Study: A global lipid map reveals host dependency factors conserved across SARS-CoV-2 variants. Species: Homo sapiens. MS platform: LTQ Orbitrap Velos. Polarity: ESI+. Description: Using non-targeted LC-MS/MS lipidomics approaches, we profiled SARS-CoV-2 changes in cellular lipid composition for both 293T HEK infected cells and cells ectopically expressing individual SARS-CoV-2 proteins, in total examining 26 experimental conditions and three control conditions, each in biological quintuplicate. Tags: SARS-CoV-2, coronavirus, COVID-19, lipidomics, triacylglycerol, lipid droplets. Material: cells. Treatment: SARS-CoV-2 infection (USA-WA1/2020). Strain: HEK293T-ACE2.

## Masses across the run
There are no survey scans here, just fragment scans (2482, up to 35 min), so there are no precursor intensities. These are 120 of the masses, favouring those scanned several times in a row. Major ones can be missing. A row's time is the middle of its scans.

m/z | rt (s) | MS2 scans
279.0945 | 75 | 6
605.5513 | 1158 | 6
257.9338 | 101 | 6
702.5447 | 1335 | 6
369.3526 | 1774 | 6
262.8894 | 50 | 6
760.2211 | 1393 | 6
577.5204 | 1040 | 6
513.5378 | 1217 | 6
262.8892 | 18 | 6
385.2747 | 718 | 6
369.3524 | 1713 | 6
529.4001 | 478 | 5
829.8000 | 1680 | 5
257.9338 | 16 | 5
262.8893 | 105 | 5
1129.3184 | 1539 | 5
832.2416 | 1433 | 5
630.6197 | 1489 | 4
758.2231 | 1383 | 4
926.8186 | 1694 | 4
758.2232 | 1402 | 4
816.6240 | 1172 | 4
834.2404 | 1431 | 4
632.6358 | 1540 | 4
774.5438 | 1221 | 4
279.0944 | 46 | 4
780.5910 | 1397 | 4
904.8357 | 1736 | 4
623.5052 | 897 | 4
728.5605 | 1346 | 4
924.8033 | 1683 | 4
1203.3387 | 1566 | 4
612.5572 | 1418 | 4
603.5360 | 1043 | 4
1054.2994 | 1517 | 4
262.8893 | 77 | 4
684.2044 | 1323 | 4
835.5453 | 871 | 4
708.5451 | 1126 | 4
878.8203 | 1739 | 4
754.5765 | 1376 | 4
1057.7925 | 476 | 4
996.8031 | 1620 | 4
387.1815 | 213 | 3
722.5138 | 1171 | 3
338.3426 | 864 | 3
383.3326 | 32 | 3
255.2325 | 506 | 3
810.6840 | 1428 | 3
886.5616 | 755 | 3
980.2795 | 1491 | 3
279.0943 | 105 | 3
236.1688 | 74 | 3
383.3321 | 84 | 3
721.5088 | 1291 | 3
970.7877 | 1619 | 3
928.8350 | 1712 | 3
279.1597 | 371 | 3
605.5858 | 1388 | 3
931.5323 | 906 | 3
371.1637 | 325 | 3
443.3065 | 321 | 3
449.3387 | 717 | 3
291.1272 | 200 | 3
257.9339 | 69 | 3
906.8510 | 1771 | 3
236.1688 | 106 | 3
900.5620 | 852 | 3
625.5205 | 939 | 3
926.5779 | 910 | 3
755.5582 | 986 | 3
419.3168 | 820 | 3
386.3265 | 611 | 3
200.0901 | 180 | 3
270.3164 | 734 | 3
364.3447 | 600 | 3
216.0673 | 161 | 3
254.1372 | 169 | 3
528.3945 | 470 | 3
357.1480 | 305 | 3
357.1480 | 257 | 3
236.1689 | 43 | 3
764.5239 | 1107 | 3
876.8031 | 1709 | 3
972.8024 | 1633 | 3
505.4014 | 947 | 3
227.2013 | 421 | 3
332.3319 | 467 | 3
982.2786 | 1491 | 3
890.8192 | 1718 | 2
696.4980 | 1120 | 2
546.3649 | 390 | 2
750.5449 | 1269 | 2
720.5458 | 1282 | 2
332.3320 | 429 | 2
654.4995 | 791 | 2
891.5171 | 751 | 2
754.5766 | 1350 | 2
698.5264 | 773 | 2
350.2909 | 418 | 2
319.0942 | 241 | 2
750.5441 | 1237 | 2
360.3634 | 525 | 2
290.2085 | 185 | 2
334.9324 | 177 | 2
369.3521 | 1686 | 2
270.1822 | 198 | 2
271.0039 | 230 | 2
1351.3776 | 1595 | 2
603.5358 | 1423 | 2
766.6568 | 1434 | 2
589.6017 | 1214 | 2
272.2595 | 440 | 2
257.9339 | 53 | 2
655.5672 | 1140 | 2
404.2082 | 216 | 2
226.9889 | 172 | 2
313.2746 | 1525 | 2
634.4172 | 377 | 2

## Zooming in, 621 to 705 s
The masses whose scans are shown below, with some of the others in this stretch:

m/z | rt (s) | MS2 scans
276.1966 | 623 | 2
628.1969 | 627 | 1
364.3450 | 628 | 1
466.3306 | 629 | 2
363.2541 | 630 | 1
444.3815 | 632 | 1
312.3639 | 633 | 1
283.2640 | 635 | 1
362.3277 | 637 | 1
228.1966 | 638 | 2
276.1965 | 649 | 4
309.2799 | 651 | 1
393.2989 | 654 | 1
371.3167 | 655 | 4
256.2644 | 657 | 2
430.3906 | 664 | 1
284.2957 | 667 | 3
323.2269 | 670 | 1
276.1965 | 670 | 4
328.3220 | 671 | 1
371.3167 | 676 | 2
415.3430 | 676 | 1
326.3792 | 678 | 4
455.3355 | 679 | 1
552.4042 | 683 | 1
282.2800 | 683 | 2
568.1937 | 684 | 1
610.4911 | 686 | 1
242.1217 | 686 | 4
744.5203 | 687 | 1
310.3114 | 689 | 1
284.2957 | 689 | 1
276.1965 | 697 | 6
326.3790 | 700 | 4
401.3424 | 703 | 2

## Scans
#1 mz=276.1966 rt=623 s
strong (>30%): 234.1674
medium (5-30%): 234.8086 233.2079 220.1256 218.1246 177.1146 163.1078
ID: Ion formula C17H26NO2+; adduct and structure open. A better scan would help confirm this. Much of the strong signal is not assigned to this ion.

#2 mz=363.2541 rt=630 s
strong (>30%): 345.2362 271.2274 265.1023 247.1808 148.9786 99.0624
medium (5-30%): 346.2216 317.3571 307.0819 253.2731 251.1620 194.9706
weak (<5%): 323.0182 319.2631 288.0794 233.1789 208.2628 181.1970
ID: Best ion formula, uncertain: C22H35O4+. Much of the strong signal is not assigned to this ion.

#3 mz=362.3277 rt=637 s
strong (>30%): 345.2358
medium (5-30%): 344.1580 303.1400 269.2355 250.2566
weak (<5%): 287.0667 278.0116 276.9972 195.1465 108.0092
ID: Best ion formula, uncertain: C20H44NO4+. A better scan would help confirm this. Much of the strong signal is not assigned to this ion.

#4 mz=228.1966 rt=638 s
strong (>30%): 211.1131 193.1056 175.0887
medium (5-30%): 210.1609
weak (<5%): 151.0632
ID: Ion formula C13H26NO2+; adduct and structure open. A better scan would help confirm this. Much of the strong signal is not assigned to this ion.

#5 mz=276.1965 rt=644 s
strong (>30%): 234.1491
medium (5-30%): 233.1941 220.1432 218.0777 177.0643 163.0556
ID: Ion formula C17H26NO2+; adduct and structure open. A better scan would help confirm this.
Peak formulas, by exact mass:
- 234.1491 C14H20NO2+ loss of C3H6

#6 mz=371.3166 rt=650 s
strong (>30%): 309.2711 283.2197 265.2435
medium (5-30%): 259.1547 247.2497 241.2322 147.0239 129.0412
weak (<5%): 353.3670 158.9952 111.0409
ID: Best ion formula, uncertain: C22H43O4+. A better scan would help confirm this. Much of the strong signal is not assigned to this ion.

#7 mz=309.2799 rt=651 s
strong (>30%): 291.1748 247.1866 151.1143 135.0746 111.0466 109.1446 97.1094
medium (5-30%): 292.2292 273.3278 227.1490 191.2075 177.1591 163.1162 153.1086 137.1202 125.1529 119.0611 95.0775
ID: Best ion formula, uncertain: C20H37O2+. Much of the strong signal is not assigned to this ion.

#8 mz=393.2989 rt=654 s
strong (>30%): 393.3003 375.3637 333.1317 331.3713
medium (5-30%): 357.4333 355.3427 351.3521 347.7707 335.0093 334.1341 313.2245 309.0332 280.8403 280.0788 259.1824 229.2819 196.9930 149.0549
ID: Best ion formula, uncertain: C22H42NaO4+. Another ion of the same compound would help confirm this. Much of the strong signal is not assigned to this ion.

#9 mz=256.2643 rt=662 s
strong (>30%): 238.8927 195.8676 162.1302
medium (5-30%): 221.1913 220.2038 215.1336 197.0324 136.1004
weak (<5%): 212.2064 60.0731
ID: Best ion formula, uncertain: C16H34NO+. Possibly formed in the source. Much of the strong signal is not assigned to this ion.

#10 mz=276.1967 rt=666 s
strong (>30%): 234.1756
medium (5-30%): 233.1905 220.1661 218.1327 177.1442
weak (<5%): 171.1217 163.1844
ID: Ion formula C17H26NO2+; adduct and structure open. A better scan would help confirm this. Much of the strong signal is not assigned to this ion.

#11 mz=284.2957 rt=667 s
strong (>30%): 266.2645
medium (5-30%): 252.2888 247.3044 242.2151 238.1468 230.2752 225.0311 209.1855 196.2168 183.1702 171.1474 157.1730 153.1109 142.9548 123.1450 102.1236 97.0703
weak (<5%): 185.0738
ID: Best ion formula, uncertain: C18H38NO+. Much of the strong signal is not assigned to this ion.

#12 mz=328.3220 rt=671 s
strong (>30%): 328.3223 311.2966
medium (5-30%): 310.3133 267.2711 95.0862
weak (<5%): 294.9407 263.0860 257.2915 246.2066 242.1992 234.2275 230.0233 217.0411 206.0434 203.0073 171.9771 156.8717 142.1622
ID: Ion formula C20H42NO2+; adduct and structure open.

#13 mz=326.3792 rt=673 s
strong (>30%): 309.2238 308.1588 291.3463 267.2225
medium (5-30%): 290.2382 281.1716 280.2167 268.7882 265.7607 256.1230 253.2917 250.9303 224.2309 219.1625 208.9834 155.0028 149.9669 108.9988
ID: Best ion formula, uncertain: C22H48N+. Much of the strong signal is not assigned to this ion.

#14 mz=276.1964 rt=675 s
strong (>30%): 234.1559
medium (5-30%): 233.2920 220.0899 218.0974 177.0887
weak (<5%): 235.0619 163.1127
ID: Best ion formula, uncertain: C17H26NO2+. A better scan would help confirm this. Much of the strong signal is not assigned to this ion.

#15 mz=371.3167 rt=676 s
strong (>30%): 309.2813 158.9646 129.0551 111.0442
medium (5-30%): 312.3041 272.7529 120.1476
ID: Ion formula C22H43O4+; adduct and structure open. A better scan would help confirm this.

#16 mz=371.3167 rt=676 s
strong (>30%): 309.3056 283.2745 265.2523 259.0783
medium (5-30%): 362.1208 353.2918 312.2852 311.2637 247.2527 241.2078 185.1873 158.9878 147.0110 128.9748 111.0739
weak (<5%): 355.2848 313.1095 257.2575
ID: Best ion formula, uncertain: C22H43O4+. Much of the strong signal is not assigned to this ion.

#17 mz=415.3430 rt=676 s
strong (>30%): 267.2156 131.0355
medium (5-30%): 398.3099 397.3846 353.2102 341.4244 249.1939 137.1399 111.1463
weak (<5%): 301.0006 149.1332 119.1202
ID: Ion formula C24H47O5+; adduct and structure open. A better scan would help confirm this. Much of the strong signal is not assigned to this ion.

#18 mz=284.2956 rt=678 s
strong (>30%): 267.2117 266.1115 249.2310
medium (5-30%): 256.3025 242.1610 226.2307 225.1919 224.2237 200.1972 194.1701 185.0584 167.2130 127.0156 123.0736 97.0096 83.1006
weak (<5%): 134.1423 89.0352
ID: Best ion formula, uncertain: C18H38NO+. Much of the strong signal is not assigned to this ion.

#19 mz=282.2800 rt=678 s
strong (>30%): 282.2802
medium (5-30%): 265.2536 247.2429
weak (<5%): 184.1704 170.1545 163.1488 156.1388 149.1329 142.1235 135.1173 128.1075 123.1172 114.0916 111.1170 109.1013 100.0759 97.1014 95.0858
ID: Tentatively the lipid FA 18:1 amide (C18H35NO, [M+H]+).
Peak formulas, by exact mass:
- 282.2802 precursor
- 265.2536 C18H33O+ loss of NH3
- 247.2429 C18H31+ loss of H2O + NH3
- 184.1704 C11H22NO+ loss of C7H14
- 170.1545 C10H20NO+
- 156.1388 C9H18NO+
- 149.1329 C11H17+
- 142.1235 C8H16NO+
- 135.1173 C10H15+
- 128.1075 C7H14NO+
- 123.1172 C9H15+
- 114.0916 C6H12NO+
- 111.1170 C8H15+
- 109.1013 C8H13+
- 100.0759 C5H10NO+
- 97.1014 C7H13+
- 95.0858 C7H11+

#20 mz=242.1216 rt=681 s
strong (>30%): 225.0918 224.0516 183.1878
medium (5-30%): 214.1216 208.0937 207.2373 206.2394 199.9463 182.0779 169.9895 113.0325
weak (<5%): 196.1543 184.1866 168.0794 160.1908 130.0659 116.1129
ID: Best ion formula, uncertain: C12H20NO2S+. Much of the strong signal is not assigned to this ion.

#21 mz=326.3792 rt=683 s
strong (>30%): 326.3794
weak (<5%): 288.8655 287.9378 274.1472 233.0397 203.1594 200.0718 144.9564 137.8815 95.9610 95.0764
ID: Best ion formula, uncertain: C22H48N+.

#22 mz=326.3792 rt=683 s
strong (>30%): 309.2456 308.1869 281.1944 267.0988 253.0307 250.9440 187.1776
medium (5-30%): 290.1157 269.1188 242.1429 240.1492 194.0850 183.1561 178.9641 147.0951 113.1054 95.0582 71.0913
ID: Best ion formula, uncertain: C22H48N+. Much of the strong signal is not assigned to this ion.

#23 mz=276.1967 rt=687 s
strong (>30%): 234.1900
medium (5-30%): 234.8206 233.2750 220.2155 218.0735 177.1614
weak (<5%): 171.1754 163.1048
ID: Best ion formula, uncertain: C17H26NO2+. Much of the strong signal is not assigned to this ion.

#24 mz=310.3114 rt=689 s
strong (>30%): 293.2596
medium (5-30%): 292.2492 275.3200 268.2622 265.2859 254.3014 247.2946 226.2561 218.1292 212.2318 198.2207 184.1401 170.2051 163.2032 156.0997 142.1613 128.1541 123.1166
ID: Best ion formula, uncertain: C20H40NO+. Much of the strong signal is not assigned to this ion.

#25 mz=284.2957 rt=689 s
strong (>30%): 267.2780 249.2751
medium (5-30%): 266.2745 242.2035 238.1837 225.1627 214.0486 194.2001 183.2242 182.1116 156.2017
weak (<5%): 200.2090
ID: Best ion formula, uncertain: C18H38NO+. Much of the strong signal is not assigned to this ion.

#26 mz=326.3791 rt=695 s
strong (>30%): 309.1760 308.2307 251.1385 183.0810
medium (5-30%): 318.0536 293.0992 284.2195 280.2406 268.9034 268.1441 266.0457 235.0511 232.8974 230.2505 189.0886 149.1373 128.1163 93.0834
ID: Best ion formula, uncertain: C22H48N+. Much of the strong signal is not assigned to this ion.

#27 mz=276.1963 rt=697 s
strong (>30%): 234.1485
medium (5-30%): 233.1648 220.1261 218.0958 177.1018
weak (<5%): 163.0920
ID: Ion formula C17H26NO2+; adduct and structure open. A better scan would help confirm this.

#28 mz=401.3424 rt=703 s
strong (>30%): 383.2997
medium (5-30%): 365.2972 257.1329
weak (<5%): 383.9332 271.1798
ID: Ion formula C27H45O2+; adduct and structure open. A better scan would help confirm this. Much of the strong signal is not assigned to this ion.

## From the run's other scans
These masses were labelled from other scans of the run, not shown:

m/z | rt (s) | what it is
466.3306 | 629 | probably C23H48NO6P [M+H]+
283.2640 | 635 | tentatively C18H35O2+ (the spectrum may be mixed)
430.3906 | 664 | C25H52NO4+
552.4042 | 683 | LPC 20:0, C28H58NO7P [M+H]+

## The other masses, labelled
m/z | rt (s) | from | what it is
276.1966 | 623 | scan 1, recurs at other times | probably C17H26NO2+ (the spectrum may be mixed) (perhaps background, or a peak's tail)
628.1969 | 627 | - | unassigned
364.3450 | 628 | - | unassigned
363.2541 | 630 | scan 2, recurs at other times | tentatively C22H35O4+ (the spectrum may be mixed) (perhaps background, or a peak's tail)
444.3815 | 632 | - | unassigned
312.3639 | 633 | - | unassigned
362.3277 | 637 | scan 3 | tentatively C20H44NO4+ (the spectrum may be mixed)
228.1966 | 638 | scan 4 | probably C13H26NO2+ (the spectrum may be mixed)
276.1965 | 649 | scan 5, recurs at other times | probably C17H26NO2+ (perhaps background, or a peak's tail)
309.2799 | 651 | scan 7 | tentatively C20H37O2+ (the spectrum may be mixed)
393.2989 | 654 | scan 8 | tentatively C22H42NaO4+ (the spectrum may be mixed)
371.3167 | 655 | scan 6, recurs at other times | tentatively C22H43O4+ (the spectrum may be mixed) (perhaps background, or a peak's tail)
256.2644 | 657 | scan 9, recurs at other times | tentatively C16H34NO+ (the spectrum may be mixed) (perhaps background, or a peak's tail)
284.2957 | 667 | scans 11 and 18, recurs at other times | tentatively C18H38NO+ (the spectrum may be mixed) (perhaps background, or a peak's tail)
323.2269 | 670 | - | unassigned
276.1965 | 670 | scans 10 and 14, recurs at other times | probably C17H26NO2+ (the spectrum may be mixed) (perhaps background, or a peak's tail)
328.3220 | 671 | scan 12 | probably C20H42NO2+
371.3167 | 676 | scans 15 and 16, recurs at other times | probably C22H43O4+ (perhaps background, or a peak's tail)
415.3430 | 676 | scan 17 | probably C24H47O5+ (the spectrum may be mixed)
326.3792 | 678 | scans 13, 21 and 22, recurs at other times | tentatively C22H48N+ (the spectrum may be mixed) (perhaps background, or a peak's tail)
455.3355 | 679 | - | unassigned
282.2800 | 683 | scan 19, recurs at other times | tentatively FA 18:1 amide, C18H35NO [M+H]+, usually a lab contaminant (perhaps background, or a peak's tail)
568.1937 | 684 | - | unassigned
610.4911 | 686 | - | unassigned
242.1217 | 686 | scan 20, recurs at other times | tentatively C12H20NO2S+ (the spectrum may be mixed) (perhaps background, or a peak's tail)
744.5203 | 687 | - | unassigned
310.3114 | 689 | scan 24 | tentatively C20H40NO+ (the spectrum may be mixed)
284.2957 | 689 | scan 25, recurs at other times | tentatively C18H38NO+ (the spectrum may be mixed) (perhaps background, or a peak's tail)
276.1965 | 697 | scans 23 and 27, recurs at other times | tentatively C17H26NO2+ (the spectrum may be mixed) (perhaps background, or a peak's tail)
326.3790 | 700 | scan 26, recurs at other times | tentatively C22H48N+ (the spectrum may be mixed) (perhaps background, or a peak's tail)
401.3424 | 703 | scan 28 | probably C27H45O2+ (the spectrum may be mixed)